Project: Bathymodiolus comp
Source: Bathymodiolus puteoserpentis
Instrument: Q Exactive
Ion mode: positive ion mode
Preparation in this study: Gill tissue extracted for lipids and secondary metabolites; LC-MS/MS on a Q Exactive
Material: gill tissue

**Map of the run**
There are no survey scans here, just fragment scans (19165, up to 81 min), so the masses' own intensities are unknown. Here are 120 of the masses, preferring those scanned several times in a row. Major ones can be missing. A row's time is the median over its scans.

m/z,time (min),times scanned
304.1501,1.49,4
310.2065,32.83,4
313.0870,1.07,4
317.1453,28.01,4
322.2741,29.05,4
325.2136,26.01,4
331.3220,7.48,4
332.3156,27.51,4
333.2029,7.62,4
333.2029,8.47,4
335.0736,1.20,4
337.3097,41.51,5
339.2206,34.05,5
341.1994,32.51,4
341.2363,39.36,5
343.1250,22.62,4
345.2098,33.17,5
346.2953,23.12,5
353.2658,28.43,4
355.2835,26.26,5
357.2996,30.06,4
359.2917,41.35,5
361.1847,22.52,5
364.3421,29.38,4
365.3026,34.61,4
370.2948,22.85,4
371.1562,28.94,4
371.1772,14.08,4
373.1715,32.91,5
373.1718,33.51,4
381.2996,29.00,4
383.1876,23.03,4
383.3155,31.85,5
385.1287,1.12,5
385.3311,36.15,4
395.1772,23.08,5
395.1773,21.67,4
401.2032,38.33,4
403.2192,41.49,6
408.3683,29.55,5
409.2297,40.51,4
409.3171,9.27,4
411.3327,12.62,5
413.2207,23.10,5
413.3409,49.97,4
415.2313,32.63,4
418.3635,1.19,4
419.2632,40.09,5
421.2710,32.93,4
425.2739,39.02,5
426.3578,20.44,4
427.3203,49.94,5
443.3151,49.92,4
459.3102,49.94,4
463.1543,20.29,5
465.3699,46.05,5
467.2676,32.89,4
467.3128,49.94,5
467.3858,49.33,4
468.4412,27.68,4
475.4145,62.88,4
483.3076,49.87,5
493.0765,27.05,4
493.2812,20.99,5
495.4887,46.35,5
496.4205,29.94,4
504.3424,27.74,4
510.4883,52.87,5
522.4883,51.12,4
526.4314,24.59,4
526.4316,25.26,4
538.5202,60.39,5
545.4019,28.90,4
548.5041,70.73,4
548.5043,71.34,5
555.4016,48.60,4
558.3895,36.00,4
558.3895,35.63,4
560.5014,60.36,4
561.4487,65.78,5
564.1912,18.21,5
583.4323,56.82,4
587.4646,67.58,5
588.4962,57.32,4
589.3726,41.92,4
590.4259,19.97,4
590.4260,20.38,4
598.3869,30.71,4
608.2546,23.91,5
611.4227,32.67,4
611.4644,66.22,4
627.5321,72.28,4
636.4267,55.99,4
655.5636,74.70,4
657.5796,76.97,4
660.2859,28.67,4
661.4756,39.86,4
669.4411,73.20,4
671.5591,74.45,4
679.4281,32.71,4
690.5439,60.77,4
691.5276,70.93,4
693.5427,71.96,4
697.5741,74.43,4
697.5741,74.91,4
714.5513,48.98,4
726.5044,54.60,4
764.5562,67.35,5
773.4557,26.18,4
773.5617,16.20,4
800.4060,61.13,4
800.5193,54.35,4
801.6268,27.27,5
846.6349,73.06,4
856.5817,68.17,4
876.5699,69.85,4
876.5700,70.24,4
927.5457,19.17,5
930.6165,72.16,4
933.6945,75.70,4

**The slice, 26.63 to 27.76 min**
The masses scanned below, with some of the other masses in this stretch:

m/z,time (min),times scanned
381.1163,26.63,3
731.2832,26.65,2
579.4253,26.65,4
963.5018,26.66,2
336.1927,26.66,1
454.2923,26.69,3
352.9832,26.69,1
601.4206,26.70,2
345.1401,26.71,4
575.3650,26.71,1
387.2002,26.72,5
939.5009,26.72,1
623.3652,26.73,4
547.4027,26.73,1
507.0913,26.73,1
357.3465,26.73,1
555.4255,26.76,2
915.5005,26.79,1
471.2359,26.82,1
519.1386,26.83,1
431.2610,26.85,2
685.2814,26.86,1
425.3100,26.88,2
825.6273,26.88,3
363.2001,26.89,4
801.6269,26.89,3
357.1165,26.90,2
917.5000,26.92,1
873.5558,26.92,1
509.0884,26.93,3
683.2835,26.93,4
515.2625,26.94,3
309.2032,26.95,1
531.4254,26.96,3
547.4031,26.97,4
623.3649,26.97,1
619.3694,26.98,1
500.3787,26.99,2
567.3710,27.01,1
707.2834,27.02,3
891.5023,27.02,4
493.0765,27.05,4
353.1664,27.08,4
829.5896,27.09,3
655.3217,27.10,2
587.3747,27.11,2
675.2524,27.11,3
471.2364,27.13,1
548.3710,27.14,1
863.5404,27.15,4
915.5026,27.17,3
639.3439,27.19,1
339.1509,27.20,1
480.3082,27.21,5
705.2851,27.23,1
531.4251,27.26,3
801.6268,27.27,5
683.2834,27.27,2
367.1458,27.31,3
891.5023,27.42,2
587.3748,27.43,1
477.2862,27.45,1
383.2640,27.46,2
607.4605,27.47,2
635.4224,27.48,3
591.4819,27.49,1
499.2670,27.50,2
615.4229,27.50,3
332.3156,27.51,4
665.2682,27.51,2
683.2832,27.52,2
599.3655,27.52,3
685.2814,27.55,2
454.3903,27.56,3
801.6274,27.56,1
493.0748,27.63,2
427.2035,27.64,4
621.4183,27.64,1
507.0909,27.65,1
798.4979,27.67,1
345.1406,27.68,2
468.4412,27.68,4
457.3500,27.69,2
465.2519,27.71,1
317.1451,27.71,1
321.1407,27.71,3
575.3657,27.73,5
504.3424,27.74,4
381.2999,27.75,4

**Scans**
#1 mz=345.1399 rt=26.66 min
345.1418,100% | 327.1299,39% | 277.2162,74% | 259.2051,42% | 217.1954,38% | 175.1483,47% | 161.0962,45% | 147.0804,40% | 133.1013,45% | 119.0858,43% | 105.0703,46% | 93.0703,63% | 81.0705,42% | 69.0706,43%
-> Precursor loses H2O to 327.1299. Small ions: 133.1013 C10H13+, 119.0858 C9H11+, 105.0703 C8H9+, 93.0703 C7H9+, 81.0705 C6H9+, 69.0706 C5H9+.

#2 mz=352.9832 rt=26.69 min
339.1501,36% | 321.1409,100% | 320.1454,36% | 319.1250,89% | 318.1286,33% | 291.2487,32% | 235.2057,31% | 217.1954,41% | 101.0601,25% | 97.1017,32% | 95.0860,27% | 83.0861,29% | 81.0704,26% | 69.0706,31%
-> Small ions: 101.0601 C5H9O2+, 97.1017 C7H13+, 95.0860 C7H11+, 83.0861 C6H11+, 81.0704 C6H9+, 69.0706 C5H9+.

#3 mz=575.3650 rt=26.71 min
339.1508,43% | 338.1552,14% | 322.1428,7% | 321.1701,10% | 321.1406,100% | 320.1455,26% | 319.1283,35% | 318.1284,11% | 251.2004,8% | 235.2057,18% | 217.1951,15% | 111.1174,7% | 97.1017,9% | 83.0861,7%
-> Small ions: 111.1174 C8H15+, 97.1017 C7H13+, 83.0861 C6H11+.

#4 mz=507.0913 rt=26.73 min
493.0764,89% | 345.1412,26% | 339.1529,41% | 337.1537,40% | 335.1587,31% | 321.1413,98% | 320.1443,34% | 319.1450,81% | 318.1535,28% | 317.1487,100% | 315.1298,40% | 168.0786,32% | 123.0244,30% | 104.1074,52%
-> Small ions: 104.1074 C5H14NO+. Commonly read as 104.1074 (choline), though other structures fit.

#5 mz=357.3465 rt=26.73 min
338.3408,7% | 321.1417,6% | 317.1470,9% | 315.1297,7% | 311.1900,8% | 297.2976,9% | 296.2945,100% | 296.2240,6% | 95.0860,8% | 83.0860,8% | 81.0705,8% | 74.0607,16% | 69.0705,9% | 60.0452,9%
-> Ion formula probably C21H45N2O2+. A better scan would help confirm this.

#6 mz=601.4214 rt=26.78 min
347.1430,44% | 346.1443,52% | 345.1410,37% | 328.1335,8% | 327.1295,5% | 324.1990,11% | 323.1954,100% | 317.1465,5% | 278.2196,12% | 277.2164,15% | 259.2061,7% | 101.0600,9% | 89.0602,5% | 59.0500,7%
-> Small ions: 101.0600 C5H9O2+, 89.0602 C4H9O2+.

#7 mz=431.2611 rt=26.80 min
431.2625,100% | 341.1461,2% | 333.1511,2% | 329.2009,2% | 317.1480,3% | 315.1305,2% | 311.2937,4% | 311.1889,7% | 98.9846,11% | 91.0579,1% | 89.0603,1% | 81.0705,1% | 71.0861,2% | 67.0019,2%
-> Ion formula probably C20H40NaO8+. This ion alone may not settle the call.

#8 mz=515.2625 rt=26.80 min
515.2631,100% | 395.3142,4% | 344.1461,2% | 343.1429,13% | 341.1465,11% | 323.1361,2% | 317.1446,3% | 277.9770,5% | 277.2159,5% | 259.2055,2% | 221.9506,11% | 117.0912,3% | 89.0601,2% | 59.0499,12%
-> Small ions: 117.0912 C6H13O2+, 89.0601 C4H9O2+. Commonly read as 89.0601 (polyethylene glycol unit), though other structures fit.

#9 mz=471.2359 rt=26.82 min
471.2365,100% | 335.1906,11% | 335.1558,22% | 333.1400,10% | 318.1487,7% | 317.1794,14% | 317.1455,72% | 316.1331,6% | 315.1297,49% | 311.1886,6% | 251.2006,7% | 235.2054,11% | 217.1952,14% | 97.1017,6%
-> Small ions: 97.1017 C7H13+.

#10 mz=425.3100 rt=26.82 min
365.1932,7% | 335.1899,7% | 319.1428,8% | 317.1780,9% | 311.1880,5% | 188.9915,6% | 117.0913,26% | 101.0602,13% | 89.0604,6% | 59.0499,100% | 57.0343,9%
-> [M+H]+ of C21H44O8; best candidate, uncertain: PPG (7), CC(O)COC(C)COC(C)COC(C)COC(C)COC(C)COC(C)CO. Likely class: Organooxygen compounds.
Candidates for C21H44O8 [M+H]+, with the chance of each: PPG (7), CC(O)COC(C)COC(C)COC(C)COC(C)COC(C)COC(C)CO: 0.69; something else: 0.31
Assigned peaks: m/z 117.0913 C6H13O2+; m/z 101.0602 C5H9O2+; m/z 89.0604 C4H9O2+; m/z 59.0499 C3H7O+; m/z 57.0343 C3H5O+

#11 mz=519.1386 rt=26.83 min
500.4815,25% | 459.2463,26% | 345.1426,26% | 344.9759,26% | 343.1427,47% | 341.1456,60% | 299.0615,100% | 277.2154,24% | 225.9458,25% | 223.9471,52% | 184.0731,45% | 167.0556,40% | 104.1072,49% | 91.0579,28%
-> Likely siloxane background ion. A better scan would help confirm this.

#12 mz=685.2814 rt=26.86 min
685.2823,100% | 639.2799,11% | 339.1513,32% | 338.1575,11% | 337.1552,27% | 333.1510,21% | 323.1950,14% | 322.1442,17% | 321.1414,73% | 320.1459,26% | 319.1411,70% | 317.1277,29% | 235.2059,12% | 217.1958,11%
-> Not annotated.

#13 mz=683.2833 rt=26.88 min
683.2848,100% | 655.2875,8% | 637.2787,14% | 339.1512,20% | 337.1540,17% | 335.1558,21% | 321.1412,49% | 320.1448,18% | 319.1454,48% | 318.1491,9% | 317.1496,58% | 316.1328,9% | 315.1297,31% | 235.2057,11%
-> Precursor loses CH2O2 to 637.2787.

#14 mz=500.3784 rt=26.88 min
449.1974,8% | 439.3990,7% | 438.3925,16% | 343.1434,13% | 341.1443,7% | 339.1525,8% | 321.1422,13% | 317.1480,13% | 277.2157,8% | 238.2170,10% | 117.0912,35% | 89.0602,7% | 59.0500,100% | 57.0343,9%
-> [M+NH4]+ of C24H50O9, probably PPG (8), CC(O)COC(C)COC(C)COC(C)COC(C)COC(C)COC(C)COC(C)CO.
Candidates for C24H50O9 [M+NH4]+, with the chance of each: PPG (8), CC(O)COC(C)COC(C)COC(C)COC(C)COC(C)COC(C)COC(C)CO: 0.78; something else: 0.22
Assigned peaks: m/z 238.2170 C15H28NO+; m/z 117.0912 C6H13O2+; m/z 89.0602 C4H9O2+; m/z 59.0500 C3H7O+; m/z 57.0343 C3H5O+

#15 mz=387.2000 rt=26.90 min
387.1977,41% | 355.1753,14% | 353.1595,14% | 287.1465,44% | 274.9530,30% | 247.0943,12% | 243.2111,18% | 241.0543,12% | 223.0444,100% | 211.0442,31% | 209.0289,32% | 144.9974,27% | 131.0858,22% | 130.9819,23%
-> Precursor loses CH4O to 355.1753. Small ions: 131.0858 C10H11+.

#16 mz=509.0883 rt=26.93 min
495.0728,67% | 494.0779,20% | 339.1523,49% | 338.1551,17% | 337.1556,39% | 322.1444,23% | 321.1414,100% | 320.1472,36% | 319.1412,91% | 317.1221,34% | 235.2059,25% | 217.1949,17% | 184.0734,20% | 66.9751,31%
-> Unknown.

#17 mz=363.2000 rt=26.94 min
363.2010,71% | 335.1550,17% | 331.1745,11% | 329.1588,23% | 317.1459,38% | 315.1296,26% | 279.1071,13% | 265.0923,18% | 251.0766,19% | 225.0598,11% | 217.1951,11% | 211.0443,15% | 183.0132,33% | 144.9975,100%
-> Precursor loses CH4O to 331.1745.

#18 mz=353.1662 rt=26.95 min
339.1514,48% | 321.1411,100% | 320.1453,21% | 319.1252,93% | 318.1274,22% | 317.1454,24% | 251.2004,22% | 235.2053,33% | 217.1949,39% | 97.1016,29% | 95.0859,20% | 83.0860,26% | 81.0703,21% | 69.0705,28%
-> Precursor loses CH4O to 321.1411, 2 H2O to 317.1454. Small ions: 97.1016 C7H13+, 95.0859 C7H11+, 83.0860 C6H11+, 81.0703 C6H9+, 69.0705 C5H9+.

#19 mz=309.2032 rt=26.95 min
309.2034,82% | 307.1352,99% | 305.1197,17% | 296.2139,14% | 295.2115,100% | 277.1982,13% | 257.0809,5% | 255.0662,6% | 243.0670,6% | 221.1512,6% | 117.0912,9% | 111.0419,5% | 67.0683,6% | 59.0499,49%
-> Ion formula probably C16H30NaO4+. This spectrum alone may not be enough to confirm it. Much of the strong signal is not assigned to this ion.

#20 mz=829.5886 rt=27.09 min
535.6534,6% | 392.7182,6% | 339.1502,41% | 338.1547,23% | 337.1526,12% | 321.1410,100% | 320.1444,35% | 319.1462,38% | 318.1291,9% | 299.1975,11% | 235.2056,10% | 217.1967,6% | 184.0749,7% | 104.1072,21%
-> Small ions: 104.1072 C5H14NO+. Commonly read as 104.1072 (choline), though other structures fit.

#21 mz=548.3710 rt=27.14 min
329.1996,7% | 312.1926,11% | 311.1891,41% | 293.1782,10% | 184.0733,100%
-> Probably LPC 20:2, C28H54NO7P, as [M+H]+.
Assigned peaks: m/z 293.1782 C20H23NO+•; m/z 184.0733 C5H15NO4P+

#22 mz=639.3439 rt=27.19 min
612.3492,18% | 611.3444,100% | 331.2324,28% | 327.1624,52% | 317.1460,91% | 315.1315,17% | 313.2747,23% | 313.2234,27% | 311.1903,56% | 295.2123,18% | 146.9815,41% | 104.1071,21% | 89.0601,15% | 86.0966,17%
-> Small ions: 104.1071 C5H14NO+, 89.0601 C4H9O2+, 86.0966 C5H12N+. Commonly read as 104.1071 (choline), 86.0966 (leucine or isoleucine immonium), though other structures fit.

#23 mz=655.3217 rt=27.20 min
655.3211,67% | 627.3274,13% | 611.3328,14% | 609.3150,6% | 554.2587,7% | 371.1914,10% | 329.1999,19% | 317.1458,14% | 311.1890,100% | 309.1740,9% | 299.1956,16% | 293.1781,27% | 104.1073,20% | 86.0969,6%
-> Precursor loses CO to 627.3274, CO2 to 611.3328. Small ions: 104.1073 C5H14NO+, 86.0969 C5H12N+. Commonly read as 104.1073 (choline), though other structures fit.

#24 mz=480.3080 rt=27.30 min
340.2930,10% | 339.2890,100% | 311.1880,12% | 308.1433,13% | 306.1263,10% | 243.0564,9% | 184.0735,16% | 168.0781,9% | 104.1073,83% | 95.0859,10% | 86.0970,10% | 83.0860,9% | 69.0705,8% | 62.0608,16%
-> The ion is C23H47NO7P+.

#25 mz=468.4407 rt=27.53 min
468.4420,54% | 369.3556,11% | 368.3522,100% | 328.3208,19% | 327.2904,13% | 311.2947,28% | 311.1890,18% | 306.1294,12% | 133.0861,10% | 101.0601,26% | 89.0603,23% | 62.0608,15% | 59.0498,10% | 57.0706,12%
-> [M+H]+ of C29H57NO3; a weak lead is CCCCCCCCCCCCCCCCCC(=O)OCCN1C(C)(C)CC(O)CC1(C)C or something close to it.
Assigned peaks: m/z 468.4420 C29H58NO3+ precursor; m/z 368.3522 C23H46NO2+; m/z 327.2904 C20H39O3+; m/z 311.2947 C20H39O2+; m/z 101.0601 C5H9O2+; m/z 62.0608 C2H8NO+; m/z 59.0498 C3H7O+; m/z 57.0706 C4H9+

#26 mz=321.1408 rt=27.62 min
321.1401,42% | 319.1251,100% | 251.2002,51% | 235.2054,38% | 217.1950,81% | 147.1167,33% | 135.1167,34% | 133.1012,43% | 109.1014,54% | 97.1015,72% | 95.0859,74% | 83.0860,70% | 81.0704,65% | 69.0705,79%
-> Small ions: 133.1012 C10H13+, 109.1014 C8H13+, 97.1015 C7H13+, 95.0859 C7H11+, 83.0860 C6H11+, 81.0704 C6H9+, 69.0705 C5H9+.

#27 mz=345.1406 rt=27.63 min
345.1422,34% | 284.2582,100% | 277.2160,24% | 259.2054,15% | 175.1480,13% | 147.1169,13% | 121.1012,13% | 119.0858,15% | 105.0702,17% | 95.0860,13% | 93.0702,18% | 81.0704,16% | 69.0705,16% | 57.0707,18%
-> Small ions: 147.1169 C11H15+, 121.1012 C9H13+, 119.0858 C9H11+, 105.0702 C8H9+, 95.0860 C7H11+, 93.0702 C7H9+, 81.0704 C6H9+, 69.0705 C5H9+.

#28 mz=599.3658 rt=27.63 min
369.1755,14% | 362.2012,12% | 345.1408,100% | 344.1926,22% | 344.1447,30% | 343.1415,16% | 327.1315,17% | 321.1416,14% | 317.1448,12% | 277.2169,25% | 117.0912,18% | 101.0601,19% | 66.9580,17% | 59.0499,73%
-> Small ions: 117.0912 C6H13O2+, 101.0601 C5H9O2+.

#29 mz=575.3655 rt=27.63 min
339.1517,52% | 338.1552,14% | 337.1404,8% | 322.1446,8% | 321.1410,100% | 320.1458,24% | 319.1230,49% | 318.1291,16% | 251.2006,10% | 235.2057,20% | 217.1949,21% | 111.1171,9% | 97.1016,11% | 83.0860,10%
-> Small ions: 111.1171 C8H15+, 97.1016 C7H13+, 83.0860 C6H11+.

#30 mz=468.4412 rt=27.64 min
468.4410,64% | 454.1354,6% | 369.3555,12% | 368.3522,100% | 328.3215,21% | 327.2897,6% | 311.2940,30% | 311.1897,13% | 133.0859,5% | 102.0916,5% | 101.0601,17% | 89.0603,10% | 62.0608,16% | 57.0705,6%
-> Likely CCCCCCCCCCCCCCCCCC(=O)OCCN1C(C)(C)CC(O)CC1(C)C or a close isomer (C29H57NO3, [M+H]+).
Assigned peaks: m/z 468.4410 C29H58NO3+ precursor; m/z 368.3522 C23H46NO2+; m/z 328.3215 C20H42NO2+; m/z 327.2897 C20H39O3+; m/z 102.0916 C5H12NO+; m/z 101.0601 C5H9O2+; m/z 62.0608 C2H8NO+; m/z 57.0705 C4H9+

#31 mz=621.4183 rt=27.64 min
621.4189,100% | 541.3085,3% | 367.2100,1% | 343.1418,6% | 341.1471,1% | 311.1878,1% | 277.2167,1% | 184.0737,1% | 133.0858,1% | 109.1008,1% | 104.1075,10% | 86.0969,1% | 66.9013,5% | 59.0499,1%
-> Small ions: 133.0858 C6H13O3+, 104.1075 C5H14NO+, 86.0969 C5H12N+. Commonly read as 104.1075 (choline), though other structures fit.

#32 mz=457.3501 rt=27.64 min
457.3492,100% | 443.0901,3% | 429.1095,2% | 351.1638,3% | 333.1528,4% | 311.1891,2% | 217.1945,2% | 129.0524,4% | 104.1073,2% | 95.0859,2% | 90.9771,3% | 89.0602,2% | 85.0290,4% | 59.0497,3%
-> Small ions: 104.1073 C5H14NO+, 95.0859 C7H11+, 89.0602 C4H9O2+, 85.0290 C4H5O2+, 59.0497 C3H7O+. Commonly read as 104.1073 (choline), 89.0602 (polyethylene glycol unit), though other structures fit.

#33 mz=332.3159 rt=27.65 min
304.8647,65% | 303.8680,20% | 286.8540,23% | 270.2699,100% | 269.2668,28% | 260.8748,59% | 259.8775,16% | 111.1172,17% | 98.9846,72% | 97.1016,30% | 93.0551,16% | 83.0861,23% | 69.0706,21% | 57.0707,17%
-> Ion formula probably C19H42NO3+. Much of the strong signal is not assigned to this ion.

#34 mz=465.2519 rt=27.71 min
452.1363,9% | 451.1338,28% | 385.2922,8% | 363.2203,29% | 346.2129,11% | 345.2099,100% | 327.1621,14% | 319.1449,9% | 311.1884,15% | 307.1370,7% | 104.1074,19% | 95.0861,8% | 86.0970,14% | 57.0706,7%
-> Small ions: 104.1074 C5H14NO+, 95.0861 C7H11+, 86.0970 C5H12N+. Commonly read as 104.1074 (choline), though other structures fit.

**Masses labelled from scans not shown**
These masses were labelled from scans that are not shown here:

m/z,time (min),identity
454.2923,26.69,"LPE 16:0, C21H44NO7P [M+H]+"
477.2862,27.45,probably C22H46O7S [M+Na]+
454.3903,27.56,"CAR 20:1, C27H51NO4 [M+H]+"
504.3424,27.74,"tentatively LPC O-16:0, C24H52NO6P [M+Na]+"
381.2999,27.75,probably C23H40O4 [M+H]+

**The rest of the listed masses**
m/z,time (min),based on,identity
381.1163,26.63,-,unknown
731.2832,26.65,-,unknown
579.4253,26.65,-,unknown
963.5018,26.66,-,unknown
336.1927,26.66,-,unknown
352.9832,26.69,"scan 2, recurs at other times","unknown (perhaps background, or a peak's tail)"
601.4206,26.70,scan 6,unknown
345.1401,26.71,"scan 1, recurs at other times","unknown (perhaps background, or a peak's tail)"
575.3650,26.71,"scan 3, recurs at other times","unknown (perhaps background, or a peak's tail)"
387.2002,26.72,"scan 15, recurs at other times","unknown (perhaps background, or a peak's tail)"
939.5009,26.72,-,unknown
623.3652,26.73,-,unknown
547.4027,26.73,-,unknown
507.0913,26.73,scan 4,unknown
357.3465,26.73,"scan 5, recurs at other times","tentatively C21H45N2O2+ (perhaps background, or a peak's tail)"
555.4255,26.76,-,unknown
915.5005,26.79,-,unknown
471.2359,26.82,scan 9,unknown
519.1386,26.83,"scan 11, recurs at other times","probably a siloxane background ion (perhaps background, or a peak's tail)"
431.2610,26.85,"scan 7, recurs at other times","tentatively C20H40NaO8+ (perhaps background, or a peak's tail)"
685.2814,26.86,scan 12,unknown
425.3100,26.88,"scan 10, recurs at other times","tentatively PPG (7), C21H44O8 [M+H]+, usually a lab contaminant (perhaps background, or a peak's tail)"
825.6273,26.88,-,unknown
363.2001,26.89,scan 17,unknown
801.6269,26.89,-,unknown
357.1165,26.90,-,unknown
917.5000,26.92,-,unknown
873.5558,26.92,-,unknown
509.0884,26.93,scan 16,unknown
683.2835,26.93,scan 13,unknown
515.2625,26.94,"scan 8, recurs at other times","unknown (perhaps background, or a peak's tail)"
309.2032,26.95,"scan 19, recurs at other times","tentatively C16H30NaO4+ (the spectrum may be mixed) (perhaps background, or a peak's tail)"
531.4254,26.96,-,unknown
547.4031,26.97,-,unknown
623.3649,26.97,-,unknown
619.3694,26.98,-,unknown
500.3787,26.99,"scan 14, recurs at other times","likely PPG (8), C24H50O9 [M+NH4]+, usually a lab contaminant (perhaps background, or a peak's tail)"
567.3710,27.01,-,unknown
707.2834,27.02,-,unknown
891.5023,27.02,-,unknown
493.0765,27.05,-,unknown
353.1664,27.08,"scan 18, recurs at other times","unknown (perhaps background, or a peak's tail)"
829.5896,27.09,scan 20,unknown
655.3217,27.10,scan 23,unknown
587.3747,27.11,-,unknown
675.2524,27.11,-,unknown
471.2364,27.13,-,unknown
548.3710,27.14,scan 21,"likely LPC 20:2, C28H54NO7P [M+H]+"
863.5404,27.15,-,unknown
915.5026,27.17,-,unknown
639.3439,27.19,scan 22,unknown
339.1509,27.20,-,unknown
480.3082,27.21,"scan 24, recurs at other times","probably C23H47NO7P+ (perhaps background, or a peak's tail)"
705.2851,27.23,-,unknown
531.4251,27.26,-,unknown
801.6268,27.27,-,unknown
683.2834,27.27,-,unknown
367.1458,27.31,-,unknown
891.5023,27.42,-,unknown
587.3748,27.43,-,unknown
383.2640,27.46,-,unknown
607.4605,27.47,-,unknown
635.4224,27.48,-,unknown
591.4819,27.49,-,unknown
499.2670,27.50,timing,probably [M+2Na-H]+ of the molecule that gives 477.2862 (C22H46O7S)
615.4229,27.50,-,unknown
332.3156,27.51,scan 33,tentatively C19H42NO3+ (the spectrum may be mixed)
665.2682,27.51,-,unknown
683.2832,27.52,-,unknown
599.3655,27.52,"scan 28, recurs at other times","unknown (perhaps background, or a peak's tail)"
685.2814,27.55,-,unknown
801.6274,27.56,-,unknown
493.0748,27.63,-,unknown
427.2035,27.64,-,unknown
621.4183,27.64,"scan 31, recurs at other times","unknown (perhaps background, or a peak's tail)"
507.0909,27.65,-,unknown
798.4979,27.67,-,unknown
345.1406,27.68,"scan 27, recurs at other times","unknown (perhaps background, or a peak's tail)"
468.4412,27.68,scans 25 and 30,"likely CCCCCCCCCCCCCCCCCC(=O)OCCN1C(C)(C)CC(O)CC1(C)C or an isomer, C29H57NO3 [M+H]+, usually a lab contaminant"
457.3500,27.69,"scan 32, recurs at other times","unknown (perhaps background, or a peak's tail)"
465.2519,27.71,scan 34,unknown
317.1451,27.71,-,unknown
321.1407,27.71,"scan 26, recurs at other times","unknown (perhaps background, or a peak's tail)"
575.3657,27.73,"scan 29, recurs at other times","unknown (perhaps background, or a peak's tail)"

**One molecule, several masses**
- At 27.45 min, 2 masses probably come from one molecule, C22H46O7S: 477.2862 [M+Na]+ and 499.2670 [M+2Na-H]+.